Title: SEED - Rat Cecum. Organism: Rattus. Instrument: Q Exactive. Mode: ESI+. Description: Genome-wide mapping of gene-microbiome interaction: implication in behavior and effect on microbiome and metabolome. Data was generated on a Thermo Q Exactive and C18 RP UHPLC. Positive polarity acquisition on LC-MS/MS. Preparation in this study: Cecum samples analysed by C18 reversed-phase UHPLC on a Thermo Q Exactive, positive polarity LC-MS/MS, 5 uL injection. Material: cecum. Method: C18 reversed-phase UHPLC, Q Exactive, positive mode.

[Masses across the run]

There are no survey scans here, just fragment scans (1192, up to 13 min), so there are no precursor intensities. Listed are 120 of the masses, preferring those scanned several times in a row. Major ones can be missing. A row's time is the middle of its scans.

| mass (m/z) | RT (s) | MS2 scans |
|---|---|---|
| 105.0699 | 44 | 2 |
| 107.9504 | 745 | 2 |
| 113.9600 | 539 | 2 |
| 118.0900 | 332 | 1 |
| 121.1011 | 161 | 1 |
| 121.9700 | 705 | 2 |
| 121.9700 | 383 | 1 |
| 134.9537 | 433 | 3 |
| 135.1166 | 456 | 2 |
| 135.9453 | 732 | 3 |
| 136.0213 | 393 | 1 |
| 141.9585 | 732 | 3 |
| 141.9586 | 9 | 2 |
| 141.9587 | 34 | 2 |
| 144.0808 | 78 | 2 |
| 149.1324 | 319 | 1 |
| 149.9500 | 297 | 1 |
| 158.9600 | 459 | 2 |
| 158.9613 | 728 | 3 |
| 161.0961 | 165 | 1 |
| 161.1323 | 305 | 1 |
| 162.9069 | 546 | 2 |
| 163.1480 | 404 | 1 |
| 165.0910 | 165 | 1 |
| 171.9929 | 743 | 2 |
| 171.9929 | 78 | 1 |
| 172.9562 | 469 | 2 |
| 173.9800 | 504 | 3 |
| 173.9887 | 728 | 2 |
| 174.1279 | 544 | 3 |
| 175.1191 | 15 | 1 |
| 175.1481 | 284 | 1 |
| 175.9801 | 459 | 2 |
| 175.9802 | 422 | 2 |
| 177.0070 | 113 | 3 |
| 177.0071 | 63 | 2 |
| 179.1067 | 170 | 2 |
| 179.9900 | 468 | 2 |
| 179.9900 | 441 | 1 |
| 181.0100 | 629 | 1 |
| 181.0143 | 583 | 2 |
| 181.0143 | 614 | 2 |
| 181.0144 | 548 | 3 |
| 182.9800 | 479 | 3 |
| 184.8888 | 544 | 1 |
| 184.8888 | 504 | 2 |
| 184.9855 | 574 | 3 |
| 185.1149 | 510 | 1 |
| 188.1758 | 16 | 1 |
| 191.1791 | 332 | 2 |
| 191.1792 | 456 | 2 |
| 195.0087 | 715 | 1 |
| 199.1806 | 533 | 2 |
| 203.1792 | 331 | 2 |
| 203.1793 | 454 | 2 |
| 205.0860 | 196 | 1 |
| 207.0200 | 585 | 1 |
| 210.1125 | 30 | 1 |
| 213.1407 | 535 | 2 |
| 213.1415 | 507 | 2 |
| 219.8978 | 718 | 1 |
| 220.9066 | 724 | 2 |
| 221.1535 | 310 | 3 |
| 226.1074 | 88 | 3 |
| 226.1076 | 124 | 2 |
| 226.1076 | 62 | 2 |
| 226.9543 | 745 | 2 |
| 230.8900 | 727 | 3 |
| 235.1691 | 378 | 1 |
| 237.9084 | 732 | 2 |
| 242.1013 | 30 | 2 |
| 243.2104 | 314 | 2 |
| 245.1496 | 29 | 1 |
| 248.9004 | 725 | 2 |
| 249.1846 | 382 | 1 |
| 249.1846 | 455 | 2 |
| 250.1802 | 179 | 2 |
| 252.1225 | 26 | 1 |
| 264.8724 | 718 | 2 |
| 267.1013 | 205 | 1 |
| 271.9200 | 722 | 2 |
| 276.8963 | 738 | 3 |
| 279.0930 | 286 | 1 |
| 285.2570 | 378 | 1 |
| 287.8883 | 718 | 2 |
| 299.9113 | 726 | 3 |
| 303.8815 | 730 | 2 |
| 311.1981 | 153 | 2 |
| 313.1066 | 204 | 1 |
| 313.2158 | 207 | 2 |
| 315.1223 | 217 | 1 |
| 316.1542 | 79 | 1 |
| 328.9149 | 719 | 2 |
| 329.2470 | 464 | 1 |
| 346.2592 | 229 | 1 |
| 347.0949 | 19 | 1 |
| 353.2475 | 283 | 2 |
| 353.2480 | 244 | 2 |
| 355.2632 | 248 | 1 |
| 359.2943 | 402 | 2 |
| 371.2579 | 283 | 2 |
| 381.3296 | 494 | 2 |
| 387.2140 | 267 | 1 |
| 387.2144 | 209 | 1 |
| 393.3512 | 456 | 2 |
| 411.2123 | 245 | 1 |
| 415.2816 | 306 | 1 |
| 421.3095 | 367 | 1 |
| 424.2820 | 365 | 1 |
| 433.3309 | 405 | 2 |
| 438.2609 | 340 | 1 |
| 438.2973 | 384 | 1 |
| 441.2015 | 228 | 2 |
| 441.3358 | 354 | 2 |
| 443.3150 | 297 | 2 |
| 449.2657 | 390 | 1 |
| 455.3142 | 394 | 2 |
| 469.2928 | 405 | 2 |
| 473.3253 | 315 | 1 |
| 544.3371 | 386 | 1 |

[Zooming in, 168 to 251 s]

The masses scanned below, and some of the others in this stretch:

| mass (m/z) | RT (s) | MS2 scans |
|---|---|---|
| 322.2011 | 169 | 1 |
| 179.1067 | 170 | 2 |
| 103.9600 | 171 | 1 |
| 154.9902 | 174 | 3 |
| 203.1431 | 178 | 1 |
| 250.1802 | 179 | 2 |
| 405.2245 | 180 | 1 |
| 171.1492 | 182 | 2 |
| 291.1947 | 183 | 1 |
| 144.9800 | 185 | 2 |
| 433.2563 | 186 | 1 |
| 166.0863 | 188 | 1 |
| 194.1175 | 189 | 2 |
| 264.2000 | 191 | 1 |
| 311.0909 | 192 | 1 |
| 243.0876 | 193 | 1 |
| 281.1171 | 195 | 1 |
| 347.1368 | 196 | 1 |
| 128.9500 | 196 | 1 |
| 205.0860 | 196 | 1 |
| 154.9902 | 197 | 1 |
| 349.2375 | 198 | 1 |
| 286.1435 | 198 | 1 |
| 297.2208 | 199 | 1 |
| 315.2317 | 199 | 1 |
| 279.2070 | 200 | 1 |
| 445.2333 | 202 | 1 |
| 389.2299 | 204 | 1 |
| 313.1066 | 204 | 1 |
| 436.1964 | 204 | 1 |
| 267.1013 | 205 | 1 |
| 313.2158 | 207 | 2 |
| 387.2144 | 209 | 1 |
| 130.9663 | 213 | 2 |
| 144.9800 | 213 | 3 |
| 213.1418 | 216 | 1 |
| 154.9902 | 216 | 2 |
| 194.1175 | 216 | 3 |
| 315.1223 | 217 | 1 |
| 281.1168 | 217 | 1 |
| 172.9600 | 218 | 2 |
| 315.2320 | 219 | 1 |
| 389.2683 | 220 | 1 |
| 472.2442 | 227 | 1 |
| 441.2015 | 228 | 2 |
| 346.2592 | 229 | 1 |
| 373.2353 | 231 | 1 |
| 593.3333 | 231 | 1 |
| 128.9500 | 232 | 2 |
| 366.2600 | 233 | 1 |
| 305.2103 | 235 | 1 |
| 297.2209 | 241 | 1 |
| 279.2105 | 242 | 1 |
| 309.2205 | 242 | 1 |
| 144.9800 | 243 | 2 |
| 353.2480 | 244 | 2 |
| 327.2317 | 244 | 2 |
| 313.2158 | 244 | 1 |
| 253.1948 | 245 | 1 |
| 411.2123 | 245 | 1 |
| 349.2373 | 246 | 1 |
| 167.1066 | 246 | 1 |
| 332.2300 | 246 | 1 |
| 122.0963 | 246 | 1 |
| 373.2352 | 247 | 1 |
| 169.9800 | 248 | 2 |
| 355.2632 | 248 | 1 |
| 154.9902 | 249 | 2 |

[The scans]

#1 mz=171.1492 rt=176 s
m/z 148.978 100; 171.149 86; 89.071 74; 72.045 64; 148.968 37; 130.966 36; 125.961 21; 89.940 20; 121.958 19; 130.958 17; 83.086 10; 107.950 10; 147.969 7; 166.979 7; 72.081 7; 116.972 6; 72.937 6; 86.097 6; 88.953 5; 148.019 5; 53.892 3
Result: Ion C9H19N2O+, likely [M+H]+ of C9H18N2O; structure open. Some main peaks are unassigned, so the spectrum may be mixed.

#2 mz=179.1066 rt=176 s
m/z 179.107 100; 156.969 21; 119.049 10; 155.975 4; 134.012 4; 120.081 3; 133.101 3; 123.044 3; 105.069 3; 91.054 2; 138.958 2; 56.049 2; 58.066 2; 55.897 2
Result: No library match. Formula: undetermined. Precursor loses CH2O2 to 133.101, C4H8 to 123.044. By mass alone: 133.101 C10H13+, 123.044 C7H7O2+, 120.081 C8H10N+, 105.069 C8H9+, 91.054 C7H7+, 58.066 C3H8N+, 56.049 C3H6N+.

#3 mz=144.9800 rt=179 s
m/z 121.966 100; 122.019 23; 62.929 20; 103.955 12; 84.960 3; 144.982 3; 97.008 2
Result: Likely inorganic or metal-containing ion. Confidence 0.80.

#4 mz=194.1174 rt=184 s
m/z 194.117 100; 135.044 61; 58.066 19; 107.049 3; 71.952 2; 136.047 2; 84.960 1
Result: [M]+ of C11H16NO2; best candidate, uncertain: (4-carboxyphenyl)methyl-trimethylazanium, C[N+](C)(C)Cc1ccc(C(=O)O)cc1. Confidence 0.58.
Structure candidates for C11H16NO2 [M]+, most likely first: (4-carboxyphenyl)methyl-trimethylazanium, C[N+](C)(C)Cc1ccc(C(=O)O)cc1: 0.58 | (3-carboxyphenyl)methyl-trimethylazanium, C[N+](C)(C)Cc1cccc(C(=O)O)c1: 0.06 | not listed: 0.36
Peak formulas, by exact mass: 194.117 C11H16NO2+ (precursor) | 135.044 C8H7O2+ | 107.049 C7H7O+ | 58.066 C3H8N+

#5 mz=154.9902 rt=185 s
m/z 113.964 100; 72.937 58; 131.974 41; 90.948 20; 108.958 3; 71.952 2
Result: Likely inorganic or metal-containing ion. Confidence 0.80.

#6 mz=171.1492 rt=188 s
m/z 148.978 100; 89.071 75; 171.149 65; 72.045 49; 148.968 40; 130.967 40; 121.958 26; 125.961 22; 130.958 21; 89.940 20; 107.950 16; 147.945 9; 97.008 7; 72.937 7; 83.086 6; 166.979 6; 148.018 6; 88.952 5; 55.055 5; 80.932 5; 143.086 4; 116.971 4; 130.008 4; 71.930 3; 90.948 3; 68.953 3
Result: Ion C9H19N2O+, likely [M+H]+ of C9H18N2O; structure open. Some main peaks are unassigned, so the spectrum may be mixed.

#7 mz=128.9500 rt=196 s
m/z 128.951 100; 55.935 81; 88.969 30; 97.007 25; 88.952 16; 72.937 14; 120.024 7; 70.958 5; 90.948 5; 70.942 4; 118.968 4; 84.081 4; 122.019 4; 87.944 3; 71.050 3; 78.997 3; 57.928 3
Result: Likely inorganic or metal-containing ion. Confidence 0.80.

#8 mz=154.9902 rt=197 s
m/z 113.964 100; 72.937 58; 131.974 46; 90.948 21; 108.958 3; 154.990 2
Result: Likely inorganic or metal-containing ion. Confidence 0.80.

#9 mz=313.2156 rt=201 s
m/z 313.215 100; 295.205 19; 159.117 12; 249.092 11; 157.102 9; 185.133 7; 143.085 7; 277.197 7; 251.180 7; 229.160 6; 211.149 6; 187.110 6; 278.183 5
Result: Ion C21H29O2+, likely [M+H]+ of C21H28O2; structure open. Confidence 0.81. Likely class: Steroids and steroid derivatives.
Structure candidates, most likely first: dydrogesterone, CC(=O)C1CCC2C3C=CC4=CC(=O)CCC4(C)C3CCC12C as [M+H]+: 0.34 | CC1=CC2=CC(=O)CCCC2(C)C2CCC3(C)CC(=O)CC3C12 as [M+H]+: 0.05 | Bezisterim, C#CC1(O)CCC2C3C(O)C=C4CC(O)CCC4(C)C3CCC21C as [M+H-H2O]+: 0.05 | not listed: 0.56
Peak formulas, by exact mass: 313.215 C21H29O2+ (precursor) | 295.205 C21H27O+ | 251.180 C19H23+ | 211.149 C16H19+ | 185.133 C14H17+ | 159.117 C12H15+ | 157.102 C12H13+ | 143.085 C11H11+

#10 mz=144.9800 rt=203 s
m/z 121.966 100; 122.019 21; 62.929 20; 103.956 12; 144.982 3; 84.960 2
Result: Likely inorganic or metal-containing ion. Confidence 0.80.

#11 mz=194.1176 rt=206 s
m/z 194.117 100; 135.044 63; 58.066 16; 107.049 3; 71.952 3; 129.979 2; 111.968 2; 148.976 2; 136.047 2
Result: [M]+ of C11H16NO2; best candidate, uncertain: (4-carboxyphenyl)methyl-trimethylazanium, C[N+](C)(C)Cc1ccc(C(=O)O)cc1. Confidence 0.58.
Structure candidates for C11H16NO2 [M]+, most likely first: (4-carboxyphenyl)methyl-trimethylazanium, C[N+](C)(C)Cc1ccc(C(=O)O)cc1: 0.58 | (3-carboxyphenyl)methyl-trimethylazanium, C[N+](C)(C)Cc1cccc(C(=O)O)c1: 0.06 | not listed: 0.36
Peak formulas, by exact mass: 194.117 C11H16NO2+ (precursor) | 135.044 C8H7O2+ | 107.049 C7H7O+ | 58.066 C3H8N+

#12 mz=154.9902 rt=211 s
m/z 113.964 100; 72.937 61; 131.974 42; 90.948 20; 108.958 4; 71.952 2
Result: Likely inorganic or metal-containing ion. Confidence 0.80.

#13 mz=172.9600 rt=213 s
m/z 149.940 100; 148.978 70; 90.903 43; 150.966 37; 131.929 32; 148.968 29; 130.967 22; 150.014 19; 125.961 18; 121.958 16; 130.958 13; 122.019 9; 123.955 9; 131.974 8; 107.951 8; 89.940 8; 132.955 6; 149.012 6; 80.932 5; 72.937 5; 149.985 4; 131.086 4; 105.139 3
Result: Likely inorganic or metal-containing ion. Confidence 0.80.

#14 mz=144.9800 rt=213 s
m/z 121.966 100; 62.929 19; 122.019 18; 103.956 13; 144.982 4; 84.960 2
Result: Likely inorganic or metal-containing ion. Confidence 0.80.

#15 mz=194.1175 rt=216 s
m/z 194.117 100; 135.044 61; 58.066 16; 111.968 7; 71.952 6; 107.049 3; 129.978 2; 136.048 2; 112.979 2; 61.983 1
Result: [M]+ of C11H16NO2; best candidate, uncertain: (4-carboxyphenyl)methyl-trimethylazanium, C[N+](C)(C)Cc1ccc(C(=O)O)cc1. Confidence 0.58.
Structure candidates for C11H16NO2 [M]+, most likely first: (4-carboxyphenyl)methyl-trimethylazanium, C[N+](C)(C)Cc1ccc(C(=O)O)cc1: 0.58 | (3-carboxyphenyl)methyl-trimethylazanium, C[N+](C)(C)Cc1cccc(C(=O)O)c1: 0.06 | not listed: 0.36
Peak formulas, by exact mass: 194.117 C11H16NO2+ (precursor) | 135.044 C8H7O2+ | 107.049 C7H7O+ | 58.066 C3H8N+

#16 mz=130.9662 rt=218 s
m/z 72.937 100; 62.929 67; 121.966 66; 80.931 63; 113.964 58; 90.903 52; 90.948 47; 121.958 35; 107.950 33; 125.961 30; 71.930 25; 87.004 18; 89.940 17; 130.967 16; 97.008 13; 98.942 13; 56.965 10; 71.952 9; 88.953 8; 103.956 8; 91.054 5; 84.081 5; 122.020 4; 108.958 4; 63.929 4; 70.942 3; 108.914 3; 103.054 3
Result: Likely inorganic or metal-containing ion. Confidence 0.80.

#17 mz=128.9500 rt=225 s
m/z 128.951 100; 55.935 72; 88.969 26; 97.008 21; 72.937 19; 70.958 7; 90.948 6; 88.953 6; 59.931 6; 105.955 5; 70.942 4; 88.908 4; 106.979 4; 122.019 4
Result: Likely inorganic or metal-containing ion. Confidence 0.80.

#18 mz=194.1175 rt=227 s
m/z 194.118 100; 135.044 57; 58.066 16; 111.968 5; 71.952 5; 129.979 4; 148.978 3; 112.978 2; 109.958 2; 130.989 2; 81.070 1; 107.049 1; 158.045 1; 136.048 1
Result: Ion C11H16NO2+, likely [M]+ of C11H16NO2; structure open. This scan alone may not settle the call. Confidence 0.76.
Structure candidates for C11H16NO2 [M]+, most likely first: (4-carboxyphenyl)methyl-trimethylazanium, C[N+](C)(C)Cc1ccc(C(=O)O)cc1: 0.43 | (3-carboxyphenyl)methyl-trimethylazanium, C[N+](C)(C)Cc1cccc(C(=O)O)c1: 0.03 | not listed: 0.54
Peak formulas, by exact mass: 194.118 C11H16NO2+ (precursor) | 135.044 C8H7O2+ | 58.066 C3H8N+

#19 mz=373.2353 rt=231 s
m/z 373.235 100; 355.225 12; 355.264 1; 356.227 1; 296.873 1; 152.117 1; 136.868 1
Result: Ion C21H34NaO4+, likely [M+Na]+ of C21H34O4; structure open. Confidence 0.78.
Peak formulas, by exact mass: 373.235 C21H34NaO4+ (precursor) | 355.225 C21H32NaO3+

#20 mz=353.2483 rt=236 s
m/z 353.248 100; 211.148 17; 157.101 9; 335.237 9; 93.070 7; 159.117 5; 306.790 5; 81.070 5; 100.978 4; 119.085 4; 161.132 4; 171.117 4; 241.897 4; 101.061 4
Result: Ion formula C24H33O2+; adduct and structure open. This scan alone may not settle the call. Confidence 0.92.
Structure candidates, most likely first: 3-oxochola-4,6-dien-24-oate, CC(CCC(=O)O)C1CCC2C3C=CC4=CC(=O)CCC4(C)C3CCC12C as [M+H-H2O]+: 0.09 | C=CC1C=C2CC(=O)CCC2C2CCC3(CC)C(CCC34C=CCO4)C12 as [M+H]+: 0.03 | not listed: 0.88
Peak formulas, by exact mass: 353.248 C24H33O2+ (precursor) | 335.237 C24H31O+ | 211.148 C16H19+ | 171.117 C13H15+ | 161.132 C12H17+ | 159.117 C12H15+ | 157.101 C12H13+ | 119.085 C9H11+ | 93.070 C7H9+ | 81.070 C6H9+

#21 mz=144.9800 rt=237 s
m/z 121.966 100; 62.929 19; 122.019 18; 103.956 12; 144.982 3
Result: Likely inorganic or metal-containing ion. Confidence 0.80.

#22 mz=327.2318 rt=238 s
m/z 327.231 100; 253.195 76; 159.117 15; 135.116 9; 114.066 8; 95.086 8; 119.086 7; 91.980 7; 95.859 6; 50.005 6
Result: Ion formula C22H31O2+; adduct and structure open. Confidence 1.00.
Peak formulas, by exact mass: 327.231 C22H31O2+ (precursor) | 253.195 C19H25+ | 159.117 C12H15+ | 135.116 C10H15+ | 119.086 C9H11+ | 95.086 C7H11+

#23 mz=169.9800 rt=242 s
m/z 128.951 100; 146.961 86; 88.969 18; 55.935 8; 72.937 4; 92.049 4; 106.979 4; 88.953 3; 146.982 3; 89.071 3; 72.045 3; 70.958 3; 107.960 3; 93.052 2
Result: Likely inorganic or metal-containing ion. Confidence 0.80.

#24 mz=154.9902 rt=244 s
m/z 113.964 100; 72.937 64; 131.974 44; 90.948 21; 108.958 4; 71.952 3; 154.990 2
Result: Likely inorganic or metal-containing ion. Confidence 0.80.

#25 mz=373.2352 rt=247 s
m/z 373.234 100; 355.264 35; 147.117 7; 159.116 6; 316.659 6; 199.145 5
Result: Ion formula probably C21H34NaO4+. This scan alone may not settle the call.

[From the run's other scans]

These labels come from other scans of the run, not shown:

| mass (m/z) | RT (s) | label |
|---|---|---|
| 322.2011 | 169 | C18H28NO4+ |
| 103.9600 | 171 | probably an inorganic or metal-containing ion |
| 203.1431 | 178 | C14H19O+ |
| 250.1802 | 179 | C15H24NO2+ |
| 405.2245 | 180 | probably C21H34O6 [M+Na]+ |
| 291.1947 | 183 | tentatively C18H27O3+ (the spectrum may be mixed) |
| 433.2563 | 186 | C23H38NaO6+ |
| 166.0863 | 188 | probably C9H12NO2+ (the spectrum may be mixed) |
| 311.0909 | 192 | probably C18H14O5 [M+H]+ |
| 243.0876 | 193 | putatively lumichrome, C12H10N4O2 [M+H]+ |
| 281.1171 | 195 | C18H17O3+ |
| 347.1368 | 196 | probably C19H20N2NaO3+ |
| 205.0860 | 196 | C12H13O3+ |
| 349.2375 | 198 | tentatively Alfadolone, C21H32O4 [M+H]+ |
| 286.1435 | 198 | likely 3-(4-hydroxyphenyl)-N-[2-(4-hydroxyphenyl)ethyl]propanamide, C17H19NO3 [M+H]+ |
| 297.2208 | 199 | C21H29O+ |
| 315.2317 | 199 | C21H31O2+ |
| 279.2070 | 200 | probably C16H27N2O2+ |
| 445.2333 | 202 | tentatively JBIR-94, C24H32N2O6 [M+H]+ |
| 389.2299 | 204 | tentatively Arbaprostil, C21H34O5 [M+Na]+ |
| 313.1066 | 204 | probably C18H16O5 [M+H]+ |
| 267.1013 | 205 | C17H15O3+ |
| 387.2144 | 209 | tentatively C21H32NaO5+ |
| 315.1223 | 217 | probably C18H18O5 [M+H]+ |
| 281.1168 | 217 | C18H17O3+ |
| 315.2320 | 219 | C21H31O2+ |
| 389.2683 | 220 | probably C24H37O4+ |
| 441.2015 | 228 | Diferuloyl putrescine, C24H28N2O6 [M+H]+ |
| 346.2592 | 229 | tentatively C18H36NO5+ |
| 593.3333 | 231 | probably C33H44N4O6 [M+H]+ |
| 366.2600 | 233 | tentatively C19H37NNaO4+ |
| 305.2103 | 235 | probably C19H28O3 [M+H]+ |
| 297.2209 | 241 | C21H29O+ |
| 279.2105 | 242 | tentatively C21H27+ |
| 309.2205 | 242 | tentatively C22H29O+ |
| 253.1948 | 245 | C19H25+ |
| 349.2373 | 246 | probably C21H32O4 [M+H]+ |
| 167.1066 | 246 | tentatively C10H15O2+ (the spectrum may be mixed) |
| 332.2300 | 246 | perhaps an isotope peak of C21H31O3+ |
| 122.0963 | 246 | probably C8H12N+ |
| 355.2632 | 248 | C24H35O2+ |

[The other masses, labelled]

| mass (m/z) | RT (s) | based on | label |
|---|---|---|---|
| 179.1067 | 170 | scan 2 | unassigned |
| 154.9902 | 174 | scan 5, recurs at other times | probably an inorganic or metal-containing ion (perhaps background, or a peak's tail) |
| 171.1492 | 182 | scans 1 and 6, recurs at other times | probably C9H18N2O [M+H]+ (the spectrum may be mixed) (perhaps background, or a peak's tail) |
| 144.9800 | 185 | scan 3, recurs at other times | probably an inorganic or metal-containing ion (perhaps background, or a peak's tail) |
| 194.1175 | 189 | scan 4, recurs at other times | tentatively (4-carboxyphenyl)methyl-trimethylazanium, C11H16NO2 [M]+, usually a lab contaminant (perhaps background, or a peak's tail) |
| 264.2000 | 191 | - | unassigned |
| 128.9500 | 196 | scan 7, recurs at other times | probably an inorganic or metal-containing ion (perhaps background, or a peak's tail) |
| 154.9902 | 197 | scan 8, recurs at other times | probably an inorganic or metal-containing ion (perhaps background, or a peak's tail) |
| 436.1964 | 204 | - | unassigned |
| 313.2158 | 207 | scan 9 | probably C21H28O2 [M+H]+ |
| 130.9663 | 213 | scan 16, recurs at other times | probably an inorganic or metal-containing ion (perhaps background, or a peak's tail) |
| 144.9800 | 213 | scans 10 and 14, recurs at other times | probably an inorganic or metal-containing ion (perhaps background, or a peak's tail) |
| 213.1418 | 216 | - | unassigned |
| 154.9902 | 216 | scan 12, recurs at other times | probably an inorganic or metal-containing ion (perhaps background, or a peak's tail) |
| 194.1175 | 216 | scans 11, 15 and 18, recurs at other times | tentatively (4-carboxyphenyl)methyl-trimethylazanium, C11H16NO2 [M]+, usually a lab contaminant (perhaps background, or a peak's tail) |
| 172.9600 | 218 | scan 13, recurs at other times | probably an inorganic or metal-containing ion (perhaps background, or a peak's tail) |
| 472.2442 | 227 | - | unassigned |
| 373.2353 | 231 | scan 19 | probably C21H34O4 [M+Na]+ |
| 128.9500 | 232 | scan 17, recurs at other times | probably an inorganic or metal-containing ion (perhaps background, or a peak's tail) |
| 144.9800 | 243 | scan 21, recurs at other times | probably an inorganic or metal-containing ion (perhaps background, or a peak's tail) |
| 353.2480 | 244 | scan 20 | probably C24H33O2+ |
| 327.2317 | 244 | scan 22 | C22H31O2+ |
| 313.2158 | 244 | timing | probably [M+H-2H2O]+ of the molecule that gives 349.2373 (C21H32O4) |
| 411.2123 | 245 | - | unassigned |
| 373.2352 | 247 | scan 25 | tentatively C21H34NaO4+ |
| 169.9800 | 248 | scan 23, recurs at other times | probably an inorganic or metal-containing ion (perhaps background, or a peak's tail) |
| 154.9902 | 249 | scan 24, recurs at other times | probably an inorganic or metal-containing ion (perhaps background, or a peak's tail) |

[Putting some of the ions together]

- At 246 s, 2 masses probably come from one molecule, C21H32O4: 349.2373 [M+H]+ and 313.2158 [M+H-2H2O]+.